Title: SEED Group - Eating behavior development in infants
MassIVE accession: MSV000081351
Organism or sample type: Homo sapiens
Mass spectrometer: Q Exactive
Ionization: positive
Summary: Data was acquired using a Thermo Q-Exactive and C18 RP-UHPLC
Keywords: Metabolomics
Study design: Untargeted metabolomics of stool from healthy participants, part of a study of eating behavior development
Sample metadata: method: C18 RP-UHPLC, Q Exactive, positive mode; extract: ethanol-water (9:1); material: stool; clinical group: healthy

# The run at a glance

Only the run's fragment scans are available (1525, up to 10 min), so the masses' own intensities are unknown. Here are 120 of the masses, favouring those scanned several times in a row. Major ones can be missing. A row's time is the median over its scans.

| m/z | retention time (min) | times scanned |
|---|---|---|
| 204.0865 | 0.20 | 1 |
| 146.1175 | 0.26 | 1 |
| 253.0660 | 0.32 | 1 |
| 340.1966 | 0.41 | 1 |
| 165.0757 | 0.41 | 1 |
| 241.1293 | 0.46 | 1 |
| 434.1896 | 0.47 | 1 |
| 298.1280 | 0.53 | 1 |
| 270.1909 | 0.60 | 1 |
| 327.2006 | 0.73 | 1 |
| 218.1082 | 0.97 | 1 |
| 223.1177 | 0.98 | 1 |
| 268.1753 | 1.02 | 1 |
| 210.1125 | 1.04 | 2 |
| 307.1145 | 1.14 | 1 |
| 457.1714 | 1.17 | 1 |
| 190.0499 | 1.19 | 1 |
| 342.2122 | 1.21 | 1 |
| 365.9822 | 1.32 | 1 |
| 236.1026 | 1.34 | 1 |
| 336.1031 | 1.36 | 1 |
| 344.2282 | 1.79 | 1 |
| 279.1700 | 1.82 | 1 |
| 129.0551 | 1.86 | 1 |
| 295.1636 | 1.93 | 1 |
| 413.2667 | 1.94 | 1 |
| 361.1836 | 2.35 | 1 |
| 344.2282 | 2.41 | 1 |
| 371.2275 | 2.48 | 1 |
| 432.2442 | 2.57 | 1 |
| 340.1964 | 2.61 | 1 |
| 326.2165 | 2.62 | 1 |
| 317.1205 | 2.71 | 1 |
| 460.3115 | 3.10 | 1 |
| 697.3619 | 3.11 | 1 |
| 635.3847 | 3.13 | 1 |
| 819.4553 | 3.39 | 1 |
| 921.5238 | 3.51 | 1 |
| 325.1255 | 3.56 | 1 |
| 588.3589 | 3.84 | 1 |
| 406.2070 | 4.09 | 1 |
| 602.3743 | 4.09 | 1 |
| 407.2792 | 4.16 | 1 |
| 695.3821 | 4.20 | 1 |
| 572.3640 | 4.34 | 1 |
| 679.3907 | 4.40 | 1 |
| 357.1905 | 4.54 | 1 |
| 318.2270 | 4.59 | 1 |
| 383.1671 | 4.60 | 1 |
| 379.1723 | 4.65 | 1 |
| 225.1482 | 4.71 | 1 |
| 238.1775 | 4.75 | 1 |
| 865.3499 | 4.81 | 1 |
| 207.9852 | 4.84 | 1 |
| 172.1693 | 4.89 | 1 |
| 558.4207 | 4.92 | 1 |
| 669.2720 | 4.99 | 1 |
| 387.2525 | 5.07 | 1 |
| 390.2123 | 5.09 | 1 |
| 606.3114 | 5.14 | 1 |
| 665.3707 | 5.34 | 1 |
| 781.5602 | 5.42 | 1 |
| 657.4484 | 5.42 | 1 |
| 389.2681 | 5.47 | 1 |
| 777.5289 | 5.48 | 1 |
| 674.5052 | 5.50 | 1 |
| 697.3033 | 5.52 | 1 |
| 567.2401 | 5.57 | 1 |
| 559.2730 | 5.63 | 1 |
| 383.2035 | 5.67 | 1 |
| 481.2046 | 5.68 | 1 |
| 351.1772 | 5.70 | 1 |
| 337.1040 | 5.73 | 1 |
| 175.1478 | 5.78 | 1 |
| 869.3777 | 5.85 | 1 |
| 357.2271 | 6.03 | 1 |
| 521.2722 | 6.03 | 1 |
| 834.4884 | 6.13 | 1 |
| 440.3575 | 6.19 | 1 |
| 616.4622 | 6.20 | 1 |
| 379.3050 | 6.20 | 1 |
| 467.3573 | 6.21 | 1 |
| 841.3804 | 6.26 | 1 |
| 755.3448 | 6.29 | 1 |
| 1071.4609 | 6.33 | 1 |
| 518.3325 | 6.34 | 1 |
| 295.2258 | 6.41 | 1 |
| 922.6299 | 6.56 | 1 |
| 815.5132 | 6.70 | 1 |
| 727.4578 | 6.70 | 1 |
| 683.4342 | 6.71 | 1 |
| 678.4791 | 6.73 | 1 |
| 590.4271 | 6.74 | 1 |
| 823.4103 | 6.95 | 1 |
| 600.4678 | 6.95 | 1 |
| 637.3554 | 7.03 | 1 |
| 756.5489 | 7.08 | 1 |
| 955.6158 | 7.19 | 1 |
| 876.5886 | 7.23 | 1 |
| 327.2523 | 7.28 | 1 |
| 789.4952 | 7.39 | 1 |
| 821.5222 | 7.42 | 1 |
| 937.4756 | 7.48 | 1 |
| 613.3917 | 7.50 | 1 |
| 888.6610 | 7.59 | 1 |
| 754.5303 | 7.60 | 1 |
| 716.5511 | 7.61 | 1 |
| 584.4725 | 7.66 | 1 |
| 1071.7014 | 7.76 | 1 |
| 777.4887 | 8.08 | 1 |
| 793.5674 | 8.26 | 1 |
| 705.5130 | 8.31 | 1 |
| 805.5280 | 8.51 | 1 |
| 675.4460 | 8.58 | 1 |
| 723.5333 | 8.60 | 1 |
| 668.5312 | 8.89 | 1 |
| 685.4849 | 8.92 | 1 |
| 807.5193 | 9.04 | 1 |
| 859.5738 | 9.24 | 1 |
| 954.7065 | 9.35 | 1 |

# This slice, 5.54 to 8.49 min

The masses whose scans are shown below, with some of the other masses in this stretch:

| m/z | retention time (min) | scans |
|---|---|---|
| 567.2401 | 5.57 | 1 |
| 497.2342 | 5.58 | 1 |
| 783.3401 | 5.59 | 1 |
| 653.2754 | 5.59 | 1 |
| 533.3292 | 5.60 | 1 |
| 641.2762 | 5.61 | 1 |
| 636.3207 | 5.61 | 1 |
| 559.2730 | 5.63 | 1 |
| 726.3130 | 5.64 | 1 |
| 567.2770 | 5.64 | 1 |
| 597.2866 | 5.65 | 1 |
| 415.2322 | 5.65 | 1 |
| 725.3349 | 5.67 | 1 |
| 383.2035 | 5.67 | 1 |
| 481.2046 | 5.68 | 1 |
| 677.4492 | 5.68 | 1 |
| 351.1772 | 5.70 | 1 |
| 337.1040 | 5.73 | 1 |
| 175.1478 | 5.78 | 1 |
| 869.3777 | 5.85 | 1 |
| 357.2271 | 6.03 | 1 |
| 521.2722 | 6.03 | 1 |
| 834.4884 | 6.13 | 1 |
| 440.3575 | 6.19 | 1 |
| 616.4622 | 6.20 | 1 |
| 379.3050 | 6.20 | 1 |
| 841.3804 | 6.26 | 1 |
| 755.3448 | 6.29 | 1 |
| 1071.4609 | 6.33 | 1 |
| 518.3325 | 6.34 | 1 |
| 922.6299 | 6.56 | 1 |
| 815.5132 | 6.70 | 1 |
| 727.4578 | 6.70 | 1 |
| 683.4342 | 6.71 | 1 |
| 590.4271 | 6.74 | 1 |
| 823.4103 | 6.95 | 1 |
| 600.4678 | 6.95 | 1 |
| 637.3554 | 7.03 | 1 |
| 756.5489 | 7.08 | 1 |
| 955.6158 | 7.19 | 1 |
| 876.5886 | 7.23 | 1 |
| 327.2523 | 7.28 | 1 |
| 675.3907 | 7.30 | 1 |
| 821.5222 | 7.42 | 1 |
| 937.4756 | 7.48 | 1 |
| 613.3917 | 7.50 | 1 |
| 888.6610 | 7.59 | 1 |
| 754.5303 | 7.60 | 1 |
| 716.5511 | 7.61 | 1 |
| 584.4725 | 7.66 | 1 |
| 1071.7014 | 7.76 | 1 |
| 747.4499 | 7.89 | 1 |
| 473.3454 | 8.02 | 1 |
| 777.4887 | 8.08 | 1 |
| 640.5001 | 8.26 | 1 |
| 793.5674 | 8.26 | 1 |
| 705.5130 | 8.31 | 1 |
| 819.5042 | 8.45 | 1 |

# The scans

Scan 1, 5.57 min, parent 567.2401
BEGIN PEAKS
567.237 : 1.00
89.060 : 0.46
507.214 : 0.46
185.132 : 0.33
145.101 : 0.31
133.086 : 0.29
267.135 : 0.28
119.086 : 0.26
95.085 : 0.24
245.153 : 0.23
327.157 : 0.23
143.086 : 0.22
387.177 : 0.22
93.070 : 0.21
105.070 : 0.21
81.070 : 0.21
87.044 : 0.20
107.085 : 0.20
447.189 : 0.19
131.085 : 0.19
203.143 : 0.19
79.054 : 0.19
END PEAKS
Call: Neutral losses: C6H12O6 to 387.177. By mass alone: 145.101 C11H13+, 143.086 C11H11+, 131.085 C10H11+, 119.086 C9H11+, 107.085 C8H11+, 105.070 C8H9+, 95.085 C7H11+, 93.070 C7H9+, 89.060 C4H9O2+, 87.044 C4H7O2+, 81.070 C6H9+, 79.054 C6H7+.

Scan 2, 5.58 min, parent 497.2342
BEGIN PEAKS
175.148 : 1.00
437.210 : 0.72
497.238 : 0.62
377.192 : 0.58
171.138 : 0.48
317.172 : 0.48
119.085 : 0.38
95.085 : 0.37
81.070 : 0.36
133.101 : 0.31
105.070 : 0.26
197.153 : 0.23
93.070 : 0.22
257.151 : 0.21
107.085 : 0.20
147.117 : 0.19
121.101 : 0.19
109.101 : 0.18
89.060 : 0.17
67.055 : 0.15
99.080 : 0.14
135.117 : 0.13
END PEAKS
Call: Neutral losses: C6H12O6 to 317.172. By mass alone: 147.117 C11H15+, 135.117 C10H15+, 121.101 C9H13+, 119.085 C9H11+, 109.101 C8H13+, 107.085 C8H11+, 105.070 C8H9+, 99.080 C6H11O+, 95.085 C7H11+, 93.070 C7H9+, 89.060 C4H9O2+, 81.070 C6H9+, 67.055 C5H7+.

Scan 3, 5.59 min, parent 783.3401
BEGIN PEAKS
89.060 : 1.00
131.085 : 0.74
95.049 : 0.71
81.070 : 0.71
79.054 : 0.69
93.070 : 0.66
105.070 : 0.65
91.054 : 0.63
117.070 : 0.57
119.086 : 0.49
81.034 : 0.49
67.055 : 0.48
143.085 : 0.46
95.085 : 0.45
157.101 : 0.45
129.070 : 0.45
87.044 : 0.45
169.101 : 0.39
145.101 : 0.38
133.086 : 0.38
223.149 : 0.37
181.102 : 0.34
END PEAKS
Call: By mass alone: 169.101 C13H13+, 157.101 C12H13+, 145.101 C11H13+, 143.085 C11H11+, 131.085 C10H11+, 129.070 C10H9+, 119.086 C9H11+, 117.070 C9H9+, 105.070 C8H9+, 95.085 C7H11+, 93.070 C7H9+, 91.054 C7H7+, 89.060 C4H9O2+, 87.044 C4H7O2+, 81.070 C6H9+, 81.034 C5H5O+, 79.054 C6H7+, 67.055 C5H7+.

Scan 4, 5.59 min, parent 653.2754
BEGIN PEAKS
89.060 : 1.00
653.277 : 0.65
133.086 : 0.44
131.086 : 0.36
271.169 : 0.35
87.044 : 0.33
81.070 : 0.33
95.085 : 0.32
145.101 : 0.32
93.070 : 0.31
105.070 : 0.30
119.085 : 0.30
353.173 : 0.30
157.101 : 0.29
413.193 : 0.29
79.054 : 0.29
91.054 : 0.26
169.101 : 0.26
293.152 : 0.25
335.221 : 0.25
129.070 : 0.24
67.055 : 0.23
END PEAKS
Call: Tentative formulas, best first: C25H50O17P+ 0.09. By mass alone: 169.101 C13H13+, 157.101 C12H13+, 145.101 C11H13+, 131.086 C10H11+, 129.070 C10H9+, 119.085 C9H11+, 105.070 C8H9+, 95.085 C7H11+, 93.070 C7H9+, 91.054 C7H7+, 89.060 C4H9O2+, 87.044 C4H7O2+, 81.070 C6H9+, 79.054 C6H7+, 67.055 C5H7+.

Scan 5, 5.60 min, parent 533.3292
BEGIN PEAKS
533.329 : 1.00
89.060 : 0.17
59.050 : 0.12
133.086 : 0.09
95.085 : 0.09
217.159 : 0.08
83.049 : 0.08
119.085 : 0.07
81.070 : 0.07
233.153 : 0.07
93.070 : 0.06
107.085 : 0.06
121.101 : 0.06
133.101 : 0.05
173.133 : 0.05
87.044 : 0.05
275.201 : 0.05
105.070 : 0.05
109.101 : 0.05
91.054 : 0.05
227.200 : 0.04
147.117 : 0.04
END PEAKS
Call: Tentative composition C25H50NaO10+. This ion alone may not settle the call. Estimated probability 0.68.
Assigned peaks: 59.050 C3H7O+; 81.070 C6H9+; 83.049 C5H7O+; 87.044 C4H7O2+; 89.060 C4H9O2+; 91.054 C7H7+; 93.070 C7H9+; 95.085 C7H11+; 105.070 C8H9+; 107.085 C8H11+; 109.101 C8H13+; 119.085 C9H11+; 121.101 C9H13+; 147.117 C11H15+; 173.133 C13H17+; 217.159 C15H21O+; 227.200 C14H27O2+; 233.153 C15H21O2+; 275.201 C18H27O2+; 533.329 precursor

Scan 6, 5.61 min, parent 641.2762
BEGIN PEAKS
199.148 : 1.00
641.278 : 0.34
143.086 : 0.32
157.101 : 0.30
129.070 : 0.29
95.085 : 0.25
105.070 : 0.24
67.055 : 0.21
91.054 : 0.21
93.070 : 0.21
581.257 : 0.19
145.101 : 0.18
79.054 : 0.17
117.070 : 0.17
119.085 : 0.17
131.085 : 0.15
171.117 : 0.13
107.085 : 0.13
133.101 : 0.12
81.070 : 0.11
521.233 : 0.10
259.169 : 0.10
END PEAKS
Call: Tentative formulas, best first: C26H45N2O16+ 0.48; C31H45O14+ 0.15. Neutral losses: C2H4O2 to 581.257. By mass alone: 171.117 C13H15+, 157.101 C12H13+, 145.101 C11H13+, 143.086 C11H11+, 131.085 C10H11+, 129.070 C10H9+, 119.085 C9H11+, 117.070 C9H9+, 107.085 C8H11+, 105.070 C8H9+, 95.085 C7H11+, 93.070 C7H9+, 91.054 C7H7+, 81.070 C6H9+, 79.054 C6H7+, 67.055 C5H7+.

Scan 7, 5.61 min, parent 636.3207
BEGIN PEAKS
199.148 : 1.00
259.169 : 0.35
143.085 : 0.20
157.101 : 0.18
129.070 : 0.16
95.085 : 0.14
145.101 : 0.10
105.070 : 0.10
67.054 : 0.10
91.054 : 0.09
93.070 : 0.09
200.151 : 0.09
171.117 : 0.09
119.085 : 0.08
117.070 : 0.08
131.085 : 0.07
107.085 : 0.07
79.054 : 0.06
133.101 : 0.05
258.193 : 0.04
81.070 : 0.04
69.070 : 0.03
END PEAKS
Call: By mass alone: 171.117 C13H15+, 157.101 C12H13+, 145.101 C11H13+, 143.085 C11H11+, 131.085 C10H11+, 129.070 C10H9+, 119.085 C9H11+, 117.070 C9H9+, 107.085 C8H11+, 105.070 C8H9+, 95.085 C7H11+, 93.070 C7H9+, 91.054 C7H7+, 79.054 C6H7+, 67.054 C5H7+.

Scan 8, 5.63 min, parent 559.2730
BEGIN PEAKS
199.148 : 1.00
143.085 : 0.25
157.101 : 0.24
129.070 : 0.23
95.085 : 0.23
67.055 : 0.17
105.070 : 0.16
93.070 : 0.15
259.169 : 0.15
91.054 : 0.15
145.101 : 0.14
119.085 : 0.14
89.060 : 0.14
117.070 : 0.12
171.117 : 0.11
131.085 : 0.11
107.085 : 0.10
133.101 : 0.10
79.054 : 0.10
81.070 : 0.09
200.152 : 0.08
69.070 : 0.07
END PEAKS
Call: Tentative composition C27H43O12+. Estimated probability 0.70.
Assigned peaks: 67.055 C5H7+; 69.070 C5H9+; 79.054 C6H7+; 81.070 C6H9+; 89.060 C4H9O2+; 91.054 C7H7+; 93.070 C7H9+; 95.085 C7H11+; 105.070 C8H9+; 107.085 C8H11+; 117.070 C9H9+; 119.085 C9H11+; 129.070 C10H9+; 131.085 C10H11+; 143.085 C11H11+; 145.101 C11H13+; 157.101 C12H13+; 171.117 C13H15+; 199.148 C15H19+; 259.169 C17H23O2+

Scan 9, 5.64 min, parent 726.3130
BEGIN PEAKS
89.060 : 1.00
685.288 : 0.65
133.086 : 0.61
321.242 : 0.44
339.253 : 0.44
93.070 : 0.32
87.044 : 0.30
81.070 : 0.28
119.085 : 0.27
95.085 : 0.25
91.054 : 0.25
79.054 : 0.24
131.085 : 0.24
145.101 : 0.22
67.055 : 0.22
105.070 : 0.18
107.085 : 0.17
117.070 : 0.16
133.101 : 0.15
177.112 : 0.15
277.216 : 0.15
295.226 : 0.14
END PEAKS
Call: Tentative formulas, best first: C31H52NO18+ 0.21. By mass alone: 145.101 C11H13+, 131.085 C10H11+, 119.085 C9H11+, 117.070 C9H9+, 107.085 C8H11+, 105.070 C8H9+, 95.085 C7H11+, 93.070 C7H9+, 91.054 C7H7+, 89.060 C4H9O2+, 87.044 C4H7O2+, 81.070 C6H9+, 79.054 C6H7+, 67.055 C5H7+.

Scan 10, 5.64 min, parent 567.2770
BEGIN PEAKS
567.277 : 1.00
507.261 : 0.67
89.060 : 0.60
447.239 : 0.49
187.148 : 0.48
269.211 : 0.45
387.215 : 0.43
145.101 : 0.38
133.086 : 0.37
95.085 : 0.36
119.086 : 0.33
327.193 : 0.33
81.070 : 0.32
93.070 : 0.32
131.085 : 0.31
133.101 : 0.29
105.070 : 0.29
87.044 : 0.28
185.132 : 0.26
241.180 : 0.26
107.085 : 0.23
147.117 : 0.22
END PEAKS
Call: Likely formula C27H44O11 ([M+Na]+, ion C27H44NaO11+). This ion alone may not settle the call. Estimated probability 0.85.
Assigned peaks: 81.070 C6H9+; 87.044 C4H7O2+; 89.060 C4H9O2+; 93.070 C7H9+; 95.085 C7H11+; 105.070 C8H9+; 107.085 C8H11+; 119.086 C9H11+; 131.085 C10H11+; 145.101 C11H13+; 147.117 C11H15+; 185.132 C14H17+; 187.148 C14H19+; 241.180 C14H25O3+; 269.211 C16H29O3+; 327.193 C19H28NaO3+; 387.215 C21H32NaO5+; 447.239 C25H35O7+; 507.261 C27H39O9+; 567.277 precursor

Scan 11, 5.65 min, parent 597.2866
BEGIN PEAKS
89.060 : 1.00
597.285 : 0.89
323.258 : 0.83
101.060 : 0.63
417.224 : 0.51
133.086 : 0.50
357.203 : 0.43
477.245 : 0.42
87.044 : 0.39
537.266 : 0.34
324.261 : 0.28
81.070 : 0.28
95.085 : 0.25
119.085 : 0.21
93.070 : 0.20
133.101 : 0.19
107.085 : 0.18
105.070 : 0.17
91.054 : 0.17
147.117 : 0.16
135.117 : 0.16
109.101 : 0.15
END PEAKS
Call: Tentative composition C28H46NaO12+. A better scan would help confirm this. Estimated probability 0.68.
Assigned peaks: 81.070 C6H9+; 87.044 C4H7O2+; 89.060 C4H9O2+; 91.054 C7H7+; 93.070 C7H9+; 95.085 C7H11+; 101.060 C5H9O2+; 105.070 C8H9+; 107.085 C8H11+; 109.101 C8H13+; 119.085 C9H11+; 135.117 C10H15+; 147.117 C11H15+; 323.258 C20H35O3+; 357.203 C20H30NaO4+; 417.224 C22H34NaO6+; 477.245 C24H38NaO8+; 537.266 C26H42NaO10+ (loss of C2H4O2); 597.285 precursor

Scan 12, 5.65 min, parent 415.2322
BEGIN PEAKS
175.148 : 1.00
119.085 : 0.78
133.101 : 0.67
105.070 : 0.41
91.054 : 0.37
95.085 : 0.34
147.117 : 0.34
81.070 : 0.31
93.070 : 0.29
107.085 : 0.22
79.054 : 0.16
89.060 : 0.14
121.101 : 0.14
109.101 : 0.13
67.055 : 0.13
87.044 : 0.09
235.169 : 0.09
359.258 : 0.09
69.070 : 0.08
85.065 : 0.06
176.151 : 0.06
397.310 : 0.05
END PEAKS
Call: Likely formula C21H34O8 ([M+H]+, ion C21H35O8+). Estimated probability 0.86.
Assigned peaks: 67.055 C5H7+; 69.070 C5H9+; 79.054 C6H7+; 81.070 C6H9+; 85.065 C5H9O+; 87.044 C4H7O2+; 89.060 C4H9O2+; 91.054 C7H7+; 93.070 C7H9+; 95.085 C7H11+; 105.070 C8H9+; 107.085 C8H11+; 109.101 C8H13+; 119.085 C9H11+; 121.101 C9H13+; 147.117 C11H15+; 175.148 C13H19+; 235.169 C15H23O2+
Possible structures for C21H34O8 [M+H]+ (probability): CC(=O)OC(C)C=CC1=C(C)CC(OC2OC(CO)C(O)C(O)C2O)CC1(C)C (in silico) (0.11); not listed (0.89)

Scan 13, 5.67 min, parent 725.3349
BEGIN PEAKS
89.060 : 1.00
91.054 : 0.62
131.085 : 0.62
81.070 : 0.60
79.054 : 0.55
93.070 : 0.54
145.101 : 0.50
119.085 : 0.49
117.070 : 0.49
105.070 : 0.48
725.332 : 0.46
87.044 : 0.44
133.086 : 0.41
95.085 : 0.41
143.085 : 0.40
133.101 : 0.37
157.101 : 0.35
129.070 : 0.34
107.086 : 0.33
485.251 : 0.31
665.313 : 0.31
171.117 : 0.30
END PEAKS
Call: Tentative formulas, best first: C36H53O15+ 0.31; C29H58O18P+ 0.29; C31H53N2O17+ 0.12. Neutral losses: C2H4O2 to 665.313. By mass alone: 171.117 C13H15+, 157.101 C12H13+, 145.101 C11H13+, 143.085 C11H11+, 131.085 C10H11+, 129.070 C10H9+, 119.085 C9H11+, 117.070 C9H9+, 107.086 C8H11+, 105.070 C8H9+, 95.085 C7H11+, 93.070 C7H9+, 91.054 C7H7+, 89.060 C4H9O2+, 87.044 C4H7O2+, 81.070 C6H9+, 79.054 C6H7+.

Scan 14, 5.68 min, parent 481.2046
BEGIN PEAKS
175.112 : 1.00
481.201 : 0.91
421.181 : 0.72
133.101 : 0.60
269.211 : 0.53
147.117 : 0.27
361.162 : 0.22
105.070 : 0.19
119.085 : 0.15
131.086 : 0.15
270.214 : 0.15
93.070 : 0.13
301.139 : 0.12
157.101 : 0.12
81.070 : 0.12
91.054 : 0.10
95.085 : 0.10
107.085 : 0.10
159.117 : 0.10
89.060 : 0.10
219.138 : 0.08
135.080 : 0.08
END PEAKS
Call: Likely formula C22H34O10 ([M+Na]+, ion C22H34NaO10+). Estimated probability 0.77.
Assigned peaks: 81.070 C6H9+; 89.060 C4H9O2+; 91.054 C7H7+; 93.070 C7H9+; 95.085 C7H11+; 105.070 C8H9+; 107.085 C8H11+; 119.085 C9H11+; 131.086 C10H11+; 135.080 C9H11O+; 147.117 C11H15+; 157.101 C12H13+; 159.117 C12H15+; 175.112 C12H15O+; 219.138 C14H19O2+; 269.211 C16H29O3+; 361.162 C18H26NaO6+; 421.181 C20H30NaO8+ (loss of C2H4O2); 481.201 precursor

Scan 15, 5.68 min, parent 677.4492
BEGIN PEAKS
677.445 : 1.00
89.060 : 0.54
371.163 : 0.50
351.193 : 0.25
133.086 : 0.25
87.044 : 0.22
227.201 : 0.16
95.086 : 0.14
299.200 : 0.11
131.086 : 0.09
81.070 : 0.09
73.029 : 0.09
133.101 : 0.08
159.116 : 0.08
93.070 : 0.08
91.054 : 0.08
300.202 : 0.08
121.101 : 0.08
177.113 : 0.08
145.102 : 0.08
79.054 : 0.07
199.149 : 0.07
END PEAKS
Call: By mass alone: 159.116 C12H15+, 145.102 C11H13+, 131.086 C10H11+, 121.101 C9H13+, 95.086 C7H11+, 93.070 C7H9+, 91.054 C7H7+, 89.060 C4H9O2+, 87.044 C4H7O2+, 81.070 C6H9+, 79.054 C6H7+, 73.029 C3H5O2+.

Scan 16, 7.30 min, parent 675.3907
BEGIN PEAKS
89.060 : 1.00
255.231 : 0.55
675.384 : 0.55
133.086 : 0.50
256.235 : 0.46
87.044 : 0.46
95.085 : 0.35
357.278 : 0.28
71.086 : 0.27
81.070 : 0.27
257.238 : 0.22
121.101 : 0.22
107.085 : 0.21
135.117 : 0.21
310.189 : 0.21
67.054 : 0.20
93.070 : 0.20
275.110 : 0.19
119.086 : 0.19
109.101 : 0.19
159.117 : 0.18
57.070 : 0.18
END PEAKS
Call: By mass alone: 159.117 C12H15+, 135.117 C10H15+, 121.101 C9H13+, 119.086 C9H11+, 109.101 C8H13+, 107.085 C8H11+, 95.085 C7H11+, 93.070 C7H9+, 89.060 C4H9O2+, 87.044 C4H7O2+, 81.070 C6H9+, 71.086 C5H11+, 67.054 C5H7+, 57.070 C4H9+.

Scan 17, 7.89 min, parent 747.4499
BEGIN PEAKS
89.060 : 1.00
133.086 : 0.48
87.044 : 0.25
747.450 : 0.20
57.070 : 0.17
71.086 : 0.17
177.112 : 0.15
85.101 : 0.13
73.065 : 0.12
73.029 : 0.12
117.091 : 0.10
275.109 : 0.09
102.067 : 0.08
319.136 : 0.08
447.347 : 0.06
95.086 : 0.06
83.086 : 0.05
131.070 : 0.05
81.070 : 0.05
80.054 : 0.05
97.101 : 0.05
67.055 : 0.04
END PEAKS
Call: By mass alone: 95.086 C7H11+, 89.060 C4H9O2+, 87.044 C4H7O2+, 85.101 C6H13+, 83.086 C6H11+, 73.065 C4H9O+, 73.029 C3H5O2+, 71.086 C5H11+, 57.070 C4H9+.

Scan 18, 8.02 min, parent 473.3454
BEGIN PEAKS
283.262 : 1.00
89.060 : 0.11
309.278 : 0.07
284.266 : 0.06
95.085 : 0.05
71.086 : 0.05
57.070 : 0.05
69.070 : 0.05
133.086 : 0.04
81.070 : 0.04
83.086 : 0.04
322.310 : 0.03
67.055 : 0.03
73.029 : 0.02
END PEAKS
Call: Tentative formulas, best first: C26H49O7+ 0.36. By mass alone: 95.085 C7H11+, 89.060 C4H9O2+.

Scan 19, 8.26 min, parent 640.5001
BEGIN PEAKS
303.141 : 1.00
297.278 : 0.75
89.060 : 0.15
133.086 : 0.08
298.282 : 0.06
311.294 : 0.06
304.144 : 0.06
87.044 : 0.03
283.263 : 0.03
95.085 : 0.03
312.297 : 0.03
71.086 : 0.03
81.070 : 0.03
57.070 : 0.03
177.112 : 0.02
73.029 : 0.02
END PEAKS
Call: Tentative composition C33H70NO10+. A better scan would help confirm this.

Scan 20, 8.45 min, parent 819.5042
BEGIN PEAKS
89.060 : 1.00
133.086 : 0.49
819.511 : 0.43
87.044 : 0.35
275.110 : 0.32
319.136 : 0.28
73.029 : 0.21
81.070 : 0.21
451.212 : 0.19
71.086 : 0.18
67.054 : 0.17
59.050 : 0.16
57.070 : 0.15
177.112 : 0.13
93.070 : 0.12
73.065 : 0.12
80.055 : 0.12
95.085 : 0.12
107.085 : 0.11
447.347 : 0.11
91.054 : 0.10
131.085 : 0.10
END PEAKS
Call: By mass alone: 131.085 C10H11+, 107.085 C8H11+, 95.085 C7H11+, 93.070 C7H9+, 91.054 C7H7+, 89.060 C4H9O2+, 87.044 C4H7O2+, 81.070 C6H9+, 73.065 C4H9O+, 73.029 C3H5O2+, 71.086 C5H11+, 67.054 C5H7+, 59.050 C3H7O+, 57.070 C4H9+.

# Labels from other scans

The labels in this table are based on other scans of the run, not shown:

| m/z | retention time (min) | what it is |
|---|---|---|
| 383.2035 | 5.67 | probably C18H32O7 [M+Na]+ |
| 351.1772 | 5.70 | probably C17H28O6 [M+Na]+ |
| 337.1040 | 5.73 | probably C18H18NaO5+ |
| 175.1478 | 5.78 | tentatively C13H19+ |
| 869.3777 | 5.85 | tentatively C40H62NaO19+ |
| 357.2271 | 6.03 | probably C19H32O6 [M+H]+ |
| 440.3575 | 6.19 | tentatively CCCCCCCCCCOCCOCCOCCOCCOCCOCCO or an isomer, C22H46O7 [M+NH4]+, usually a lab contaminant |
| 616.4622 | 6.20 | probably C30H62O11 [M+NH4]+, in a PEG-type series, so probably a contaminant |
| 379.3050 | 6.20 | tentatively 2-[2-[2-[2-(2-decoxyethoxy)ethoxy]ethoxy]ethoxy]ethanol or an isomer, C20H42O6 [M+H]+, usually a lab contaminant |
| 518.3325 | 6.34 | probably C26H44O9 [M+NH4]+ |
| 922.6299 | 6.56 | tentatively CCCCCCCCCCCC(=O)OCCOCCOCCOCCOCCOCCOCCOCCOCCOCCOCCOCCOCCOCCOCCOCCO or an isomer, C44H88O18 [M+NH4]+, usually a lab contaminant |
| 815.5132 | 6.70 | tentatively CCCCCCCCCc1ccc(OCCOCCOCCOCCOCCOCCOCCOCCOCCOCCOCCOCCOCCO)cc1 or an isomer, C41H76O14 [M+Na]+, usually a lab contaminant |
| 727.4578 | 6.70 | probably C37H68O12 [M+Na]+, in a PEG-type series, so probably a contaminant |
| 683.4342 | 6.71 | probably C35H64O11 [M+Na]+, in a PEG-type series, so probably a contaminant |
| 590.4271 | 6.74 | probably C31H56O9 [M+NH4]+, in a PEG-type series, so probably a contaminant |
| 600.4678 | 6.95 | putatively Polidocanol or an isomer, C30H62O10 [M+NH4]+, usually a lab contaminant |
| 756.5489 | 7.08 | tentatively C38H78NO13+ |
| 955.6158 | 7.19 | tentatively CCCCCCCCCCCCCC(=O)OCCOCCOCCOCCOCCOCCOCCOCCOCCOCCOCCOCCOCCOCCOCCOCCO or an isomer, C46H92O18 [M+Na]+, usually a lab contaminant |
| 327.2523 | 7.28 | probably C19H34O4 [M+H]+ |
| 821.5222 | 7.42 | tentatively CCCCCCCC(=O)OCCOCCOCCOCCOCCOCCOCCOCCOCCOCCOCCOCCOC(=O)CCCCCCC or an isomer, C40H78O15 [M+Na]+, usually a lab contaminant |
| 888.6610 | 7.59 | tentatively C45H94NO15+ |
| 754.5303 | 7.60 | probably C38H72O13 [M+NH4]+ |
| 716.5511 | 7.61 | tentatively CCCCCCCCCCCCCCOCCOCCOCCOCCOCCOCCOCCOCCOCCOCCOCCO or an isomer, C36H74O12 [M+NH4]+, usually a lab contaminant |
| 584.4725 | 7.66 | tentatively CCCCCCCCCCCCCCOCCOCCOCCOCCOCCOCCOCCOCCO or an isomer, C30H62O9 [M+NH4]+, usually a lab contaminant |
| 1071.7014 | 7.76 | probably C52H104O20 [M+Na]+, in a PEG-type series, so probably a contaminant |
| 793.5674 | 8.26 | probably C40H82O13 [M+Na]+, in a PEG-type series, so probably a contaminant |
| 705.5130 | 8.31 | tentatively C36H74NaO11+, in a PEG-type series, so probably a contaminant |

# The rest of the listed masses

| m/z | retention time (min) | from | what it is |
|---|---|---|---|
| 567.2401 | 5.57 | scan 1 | not assigned |
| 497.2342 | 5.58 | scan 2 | not assigned |
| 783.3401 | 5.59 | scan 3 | not assigned |
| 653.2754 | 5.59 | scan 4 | not assigned |
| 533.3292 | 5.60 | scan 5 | tentatively C25H50NaO10+ |
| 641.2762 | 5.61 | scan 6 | not assigned |
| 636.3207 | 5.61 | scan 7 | not assigned |
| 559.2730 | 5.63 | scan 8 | tentatively C27H43O12+ |
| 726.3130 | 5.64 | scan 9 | not assigned |
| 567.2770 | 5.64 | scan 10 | probably C27H44O11 [M+Na]+ |
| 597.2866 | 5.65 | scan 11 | tentatively C28H46NaO12+ |
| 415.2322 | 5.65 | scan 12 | probably C21H34O8 [M+H]+ |
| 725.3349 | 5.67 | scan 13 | not assigned |
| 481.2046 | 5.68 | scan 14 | probably C22H34O10 [M+Na]+ |
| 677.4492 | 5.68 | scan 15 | not assigned |
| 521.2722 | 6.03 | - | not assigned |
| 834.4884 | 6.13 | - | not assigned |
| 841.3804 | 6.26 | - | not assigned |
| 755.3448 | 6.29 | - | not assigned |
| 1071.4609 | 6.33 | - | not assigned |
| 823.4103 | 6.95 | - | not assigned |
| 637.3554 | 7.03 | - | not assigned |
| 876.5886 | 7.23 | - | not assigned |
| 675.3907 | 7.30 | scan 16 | not assigned |
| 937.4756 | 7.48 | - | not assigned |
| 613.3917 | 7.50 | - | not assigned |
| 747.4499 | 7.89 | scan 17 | not assigned |
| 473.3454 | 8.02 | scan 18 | not assigned |
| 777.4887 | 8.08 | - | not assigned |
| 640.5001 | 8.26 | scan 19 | tentatively C33H70NO10+ |
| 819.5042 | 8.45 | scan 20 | not assigned |